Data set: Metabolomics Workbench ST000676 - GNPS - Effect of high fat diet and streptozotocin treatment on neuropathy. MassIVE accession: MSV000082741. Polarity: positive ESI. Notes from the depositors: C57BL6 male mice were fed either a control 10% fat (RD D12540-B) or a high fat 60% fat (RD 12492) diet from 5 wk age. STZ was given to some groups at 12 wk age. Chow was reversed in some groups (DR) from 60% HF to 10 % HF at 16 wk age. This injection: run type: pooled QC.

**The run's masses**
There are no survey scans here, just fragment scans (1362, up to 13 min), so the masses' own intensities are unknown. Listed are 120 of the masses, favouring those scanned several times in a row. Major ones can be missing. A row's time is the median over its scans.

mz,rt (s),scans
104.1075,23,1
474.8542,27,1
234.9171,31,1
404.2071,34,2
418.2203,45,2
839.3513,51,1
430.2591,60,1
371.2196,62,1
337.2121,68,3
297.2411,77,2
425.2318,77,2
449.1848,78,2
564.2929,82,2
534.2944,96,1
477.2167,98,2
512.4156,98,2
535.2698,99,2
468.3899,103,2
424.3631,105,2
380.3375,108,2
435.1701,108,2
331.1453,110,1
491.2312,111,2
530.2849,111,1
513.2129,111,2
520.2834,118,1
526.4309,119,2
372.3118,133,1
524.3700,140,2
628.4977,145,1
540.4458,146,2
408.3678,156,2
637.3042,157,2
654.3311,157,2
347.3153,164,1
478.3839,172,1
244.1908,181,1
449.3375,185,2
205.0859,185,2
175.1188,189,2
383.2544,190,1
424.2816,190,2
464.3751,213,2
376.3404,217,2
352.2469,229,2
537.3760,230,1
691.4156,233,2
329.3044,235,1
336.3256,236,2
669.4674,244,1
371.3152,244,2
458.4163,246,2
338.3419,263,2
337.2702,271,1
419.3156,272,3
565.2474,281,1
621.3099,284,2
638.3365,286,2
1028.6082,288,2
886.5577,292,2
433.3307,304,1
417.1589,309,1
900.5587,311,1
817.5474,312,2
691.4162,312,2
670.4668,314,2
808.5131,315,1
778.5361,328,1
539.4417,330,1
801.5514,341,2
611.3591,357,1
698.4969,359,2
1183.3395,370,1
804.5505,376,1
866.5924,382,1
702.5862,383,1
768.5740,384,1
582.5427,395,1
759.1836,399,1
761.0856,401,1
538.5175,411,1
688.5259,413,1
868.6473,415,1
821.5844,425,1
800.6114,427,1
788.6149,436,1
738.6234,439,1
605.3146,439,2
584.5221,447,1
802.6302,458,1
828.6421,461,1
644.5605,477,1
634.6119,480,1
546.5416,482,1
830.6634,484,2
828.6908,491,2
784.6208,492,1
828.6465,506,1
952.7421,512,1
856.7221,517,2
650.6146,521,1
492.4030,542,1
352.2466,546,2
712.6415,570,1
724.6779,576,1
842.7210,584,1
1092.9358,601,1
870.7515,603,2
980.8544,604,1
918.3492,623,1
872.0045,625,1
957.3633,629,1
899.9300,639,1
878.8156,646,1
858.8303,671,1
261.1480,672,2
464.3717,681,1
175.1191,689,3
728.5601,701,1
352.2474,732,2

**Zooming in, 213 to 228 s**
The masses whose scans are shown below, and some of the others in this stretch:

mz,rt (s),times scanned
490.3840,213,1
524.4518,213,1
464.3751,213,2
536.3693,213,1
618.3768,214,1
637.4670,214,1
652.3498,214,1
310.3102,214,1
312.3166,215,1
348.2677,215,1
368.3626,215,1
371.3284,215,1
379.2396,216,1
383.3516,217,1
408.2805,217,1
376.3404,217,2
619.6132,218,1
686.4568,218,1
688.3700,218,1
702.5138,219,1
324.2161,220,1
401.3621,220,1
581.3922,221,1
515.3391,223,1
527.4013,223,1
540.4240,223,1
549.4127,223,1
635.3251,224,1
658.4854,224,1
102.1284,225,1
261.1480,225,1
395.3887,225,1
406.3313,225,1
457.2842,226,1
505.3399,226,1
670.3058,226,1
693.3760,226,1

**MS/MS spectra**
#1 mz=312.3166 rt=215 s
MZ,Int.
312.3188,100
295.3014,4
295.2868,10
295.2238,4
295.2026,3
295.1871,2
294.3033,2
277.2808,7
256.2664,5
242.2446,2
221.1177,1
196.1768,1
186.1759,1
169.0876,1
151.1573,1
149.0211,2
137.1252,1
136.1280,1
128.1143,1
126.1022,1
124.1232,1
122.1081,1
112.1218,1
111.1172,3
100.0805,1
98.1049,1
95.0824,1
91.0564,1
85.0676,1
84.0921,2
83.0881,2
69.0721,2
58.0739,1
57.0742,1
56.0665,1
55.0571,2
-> Best ion formula, uncertain: C20H40NO+. What was isolated is the M+2 isotope of that ion.

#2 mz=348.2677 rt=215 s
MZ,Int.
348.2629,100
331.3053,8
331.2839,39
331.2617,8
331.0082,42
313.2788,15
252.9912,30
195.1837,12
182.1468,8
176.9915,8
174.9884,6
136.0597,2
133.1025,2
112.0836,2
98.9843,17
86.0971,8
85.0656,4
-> Fragments with one fitting formula: 86.0971 C5H12N+, 85.0656 C5H9O+. Often a marker: 86.0971 (leucine or isoleucine immonium); isomers are possible. No formula scored well. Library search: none.

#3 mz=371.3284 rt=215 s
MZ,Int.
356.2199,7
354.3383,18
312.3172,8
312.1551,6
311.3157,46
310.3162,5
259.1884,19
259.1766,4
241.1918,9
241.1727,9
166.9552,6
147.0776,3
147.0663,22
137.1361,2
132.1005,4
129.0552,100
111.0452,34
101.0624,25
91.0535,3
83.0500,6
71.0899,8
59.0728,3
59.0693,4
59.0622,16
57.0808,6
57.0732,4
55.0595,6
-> Fragments with one fitting formula: 129.0552 C6H9O3+, 111.0452 C6H7O2+, 83.0500 C5H7O+. No formula scored well. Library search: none.

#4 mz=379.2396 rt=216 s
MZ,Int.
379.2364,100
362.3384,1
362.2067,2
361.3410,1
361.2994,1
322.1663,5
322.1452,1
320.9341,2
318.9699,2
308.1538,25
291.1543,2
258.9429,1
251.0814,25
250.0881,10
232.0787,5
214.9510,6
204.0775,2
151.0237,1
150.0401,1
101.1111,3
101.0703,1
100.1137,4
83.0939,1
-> Likely formula C24H30N2O2 ([M+H]+, ion C24H31N2O2+). This scan alone may not settle the call.
Structure candidates, most likely first:
  1,4-bis(pentylamino)anthracene-9,10-dione, CCCCCNc1ccc(NCCCCC)c2c1C(=O)c1ccccc1C2=O as [M+H]+: 16%
  Octocrylene, CCCCC(CC)COC(=O)C(C#N)=C(c1ccccc1)c1ccccc1 as [M+NH4]+: 9%
  CCCCCNc1ccc(NCCC(C)C)c2c1C(=O)c1ccccc1C2=O as [M+H]+ (in silico): 4%
  CCCCNc1ccc(N(C)CCC(C)C)c2c1C(=O)c1ccccc1C2=O as [M+H]+ (in silico): 3%
  other: 68%
Fragment ions:
  m/z 250.0881 C16H12NO2+ (loss of C8H19N)
  m/z 251.0814 C15H11N2O2+ (loss of C9H20)
  m/z 308.1538 C19H20N2O2+•
  m/z 322.1663 C20H22N2O2+•
  m/z 379.2364 C24H31N2O2+ precursor

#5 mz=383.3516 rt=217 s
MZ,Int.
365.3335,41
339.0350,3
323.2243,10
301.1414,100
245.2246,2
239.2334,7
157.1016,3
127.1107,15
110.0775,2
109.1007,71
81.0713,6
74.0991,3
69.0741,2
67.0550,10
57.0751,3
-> Fragments with one fitting formula: 109.1007 C8H13+, 67.0550 C5H7+. No formula scored well. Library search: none.

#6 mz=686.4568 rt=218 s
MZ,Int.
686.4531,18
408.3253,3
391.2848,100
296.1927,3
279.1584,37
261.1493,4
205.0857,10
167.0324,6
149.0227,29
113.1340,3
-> Best ion formula, uncertain: C40H64NO8+. Another ion of the same compound would help confirm this.
Fragment ions:
  m/z 149.0227 C8H5O3+
  m/z 205.0857 C12H13O3+
  m/z 279.1584 C16H23O4+
  m/z 391.2848 C24H39O4+

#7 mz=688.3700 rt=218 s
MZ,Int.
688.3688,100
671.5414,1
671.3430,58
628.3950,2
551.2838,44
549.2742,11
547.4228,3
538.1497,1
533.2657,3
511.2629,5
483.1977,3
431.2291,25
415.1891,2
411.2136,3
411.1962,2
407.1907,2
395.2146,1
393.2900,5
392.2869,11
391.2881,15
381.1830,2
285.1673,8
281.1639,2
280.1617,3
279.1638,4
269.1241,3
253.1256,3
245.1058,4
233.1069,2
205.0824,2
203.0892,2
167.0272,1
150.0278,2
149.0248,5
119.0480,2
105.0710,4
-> Neutral losses: NH3 to 671.3430. Fragments with one fitting formula: 105.0710 C8H9+. No formula scored well. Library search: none.

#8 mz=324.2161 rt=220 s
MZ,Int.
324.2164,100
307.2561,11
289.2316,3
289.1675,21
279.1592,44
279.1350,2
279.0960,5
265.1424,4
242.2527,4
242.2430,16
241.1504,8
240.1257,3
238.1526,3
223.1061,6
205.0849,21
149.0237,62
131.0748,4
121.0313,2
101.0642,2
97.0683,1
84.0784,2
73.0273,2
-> Best ion formula, uncertain: C18H30NO4+. This spectrum alone may not be enough to confirm it.
Structure candidates for C18H26O4 [M+NH4]+, most likely first:
  Dipentyl phthalate, CCCCCOC(=O)c1ccccc1C(=O)OCCCCC: 28%
  other: 72%
Fragment ions:
  m/z 149.0237 C8H5O3+
  m/z 265.1424 C15H21O4+ (loss of C3H9N)
  m/z 279.1592 C16H23O4+ (loss of C2H7N)
  m/z 324.2164 C18H30NO4+ precursor

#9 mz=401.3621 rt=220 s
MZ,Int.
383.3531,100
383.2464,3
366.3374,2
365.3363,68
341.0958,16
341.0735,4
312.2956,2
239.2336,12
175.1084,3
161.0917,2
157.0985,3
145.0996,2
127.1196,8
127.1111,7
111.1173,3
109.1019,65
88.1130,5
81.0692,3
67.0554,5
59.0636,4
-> Best ion formula, uncertain: C24H49O4+. Another ion of the same compound would help confirm this.
Fragment ions:
  m/z 67.0554 C5H7+
  m/z 109.1019 C8H13+
  m/z 127.1111 C8H15O+
  m/z 383.3531 C24H47O3+ (loss of H2O)

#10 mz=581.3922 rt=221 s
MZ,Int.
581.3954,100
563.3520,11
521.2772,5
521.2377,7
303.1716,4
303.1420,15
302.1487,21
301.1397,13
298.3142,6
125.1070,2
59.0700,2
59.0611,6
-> Fragments with one fitting formula: 125.1070 C7H13N2+, 59.0611 C2H7N2+. No formula scored well. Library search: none.

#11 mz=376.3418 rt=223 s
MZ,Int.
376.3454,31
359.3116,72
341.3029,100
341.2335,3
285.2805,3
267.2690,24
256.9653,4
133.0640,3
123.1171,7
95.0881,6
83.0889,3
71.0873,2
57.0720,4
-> Composition C21H46NO4+; not identified further. This scan alone may not settle the call.

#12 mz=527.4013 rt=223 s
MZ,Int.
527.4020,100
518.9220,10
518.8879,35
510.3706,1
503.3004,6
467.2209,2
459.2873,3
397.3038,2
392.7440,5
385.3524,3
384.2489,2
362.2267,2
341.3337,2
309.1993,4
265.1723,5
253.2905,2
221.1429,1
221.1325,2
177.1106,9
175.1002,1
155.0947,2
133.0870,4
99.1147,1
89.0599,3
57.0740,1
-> Fragments with one fitting formula: 133.0870 C6H13O3+, 89.0599 C4H9O2+. No formula scored well. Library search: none.

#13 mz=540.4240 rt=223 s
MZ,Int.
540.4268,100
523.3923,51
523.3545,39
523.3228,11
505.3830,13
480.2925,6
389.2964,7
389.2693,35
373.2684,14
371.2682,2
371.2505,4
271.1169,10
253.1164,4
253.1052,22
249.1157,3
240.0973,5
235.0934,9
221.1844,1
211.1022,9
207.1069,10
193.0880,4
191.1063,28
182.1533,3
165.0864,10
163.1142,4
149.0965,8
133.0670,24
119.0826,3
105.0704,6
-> Best ion formula, uncertain: C31H58NO6+.

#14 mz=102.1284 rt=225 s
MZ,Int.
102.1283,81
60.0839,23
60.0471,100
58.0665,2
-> Best ion formula, uncertain: C6H16N+.

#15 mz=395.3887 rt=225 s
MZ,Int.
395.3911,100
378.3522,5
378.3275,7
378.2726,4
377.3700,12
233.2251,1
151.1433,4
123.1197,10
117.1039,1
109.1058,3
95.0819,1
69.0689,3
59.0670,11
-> Best ion formula, uncertain: C26H51O2+. This scan alone may not settle the call.

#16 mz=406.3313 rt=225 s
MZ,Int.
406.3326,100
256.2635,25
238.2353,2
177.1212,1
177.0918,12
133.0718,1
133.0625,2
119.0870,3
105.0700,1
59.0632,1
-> Composition C25H44NO3+; not identified further.
Fragment ions:
  m/z 177.0918 C11H13O2+
  m/z 256.2635 C16H34NO+ (loss of C9H10O2)
  m/z 406.3326 C25H44NO3+ precursor

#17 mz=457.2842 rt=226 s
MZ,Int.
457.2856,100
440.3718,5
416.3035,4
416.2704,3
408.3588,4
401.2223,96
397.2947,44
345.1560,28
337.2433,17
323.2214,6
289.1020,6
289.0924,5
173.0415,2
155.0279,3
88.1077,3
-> Best ion formula, uncertain: C28H42O3P+. This scan alone may not settle the call.
Structure candidates for C28H41O3P [M+H]+, most likely first:
  CC(C)(C)c1cc(C(C)(C)C)c2op(O)oc3c(C(C)(C)C)cc(C(C)(C)C)cc3c2c1: 15%
  other: 85%
Fragment ions:
  m/z 401.2223 C24H34O3P+ (loss of C4H8)
  m/z 457.2856 C28H42O3P+ precursor

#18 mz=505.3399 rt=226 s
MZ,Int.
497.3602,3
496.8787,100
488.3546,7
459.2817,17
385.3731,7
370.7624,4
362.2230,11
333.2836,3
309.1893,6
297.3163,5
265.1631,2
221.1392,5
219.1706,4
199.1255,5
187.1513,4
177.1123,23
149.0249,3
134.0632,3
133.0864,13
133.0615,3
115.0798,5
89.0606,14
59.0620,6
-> Fragments with one fitting formula: 133.0864 C6H13O3+, 89.0606 C4H9O2+. No formula scored well. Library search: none.

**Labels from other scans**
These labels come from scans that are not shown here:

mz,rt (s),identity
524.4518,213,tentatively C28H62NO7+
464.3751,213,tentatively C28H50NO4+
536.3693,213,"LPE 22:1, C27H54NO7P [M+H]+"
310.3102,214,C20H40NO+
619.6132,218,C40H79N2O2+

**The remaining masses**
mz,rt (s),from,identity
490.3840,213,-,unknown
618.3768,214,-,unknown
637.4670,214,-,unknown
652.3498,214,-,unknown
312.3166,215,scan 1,perhaps an isotope peak of C20H40NO+
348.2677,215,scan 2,unknown
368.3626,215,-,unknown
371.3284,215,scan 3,unknown
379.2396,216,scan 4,probably C24H30N2O2 [M+H]+
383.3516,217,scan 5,unknown
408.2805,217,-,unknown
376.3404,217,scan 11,probably C21H46NO4+
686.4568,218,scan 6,tentatively C40H64NO8+
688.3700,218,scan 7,unknown
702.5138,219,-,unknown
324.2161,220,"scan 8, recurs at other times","tentatively C18H30NO4+ (perhaps background, or a peak's tail)"
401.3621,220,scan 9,tentatively C24H49O4+
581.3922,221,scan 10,unknown
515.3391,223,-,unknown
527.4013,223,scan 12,unknown
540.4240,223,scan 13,tentatively C31H58NO6+
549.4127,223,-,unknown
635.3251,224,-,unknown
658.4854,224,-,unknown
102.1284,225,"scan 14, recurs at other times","tentatively C6H16N+ (perhaps background, or a peak's tail)"
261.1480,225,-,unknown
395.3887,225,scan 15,tentatively C26H51O2+
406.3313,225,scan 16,C25H44NO3+
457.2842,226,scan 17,tentatively C28H42O3P+
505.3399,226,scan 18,unknown
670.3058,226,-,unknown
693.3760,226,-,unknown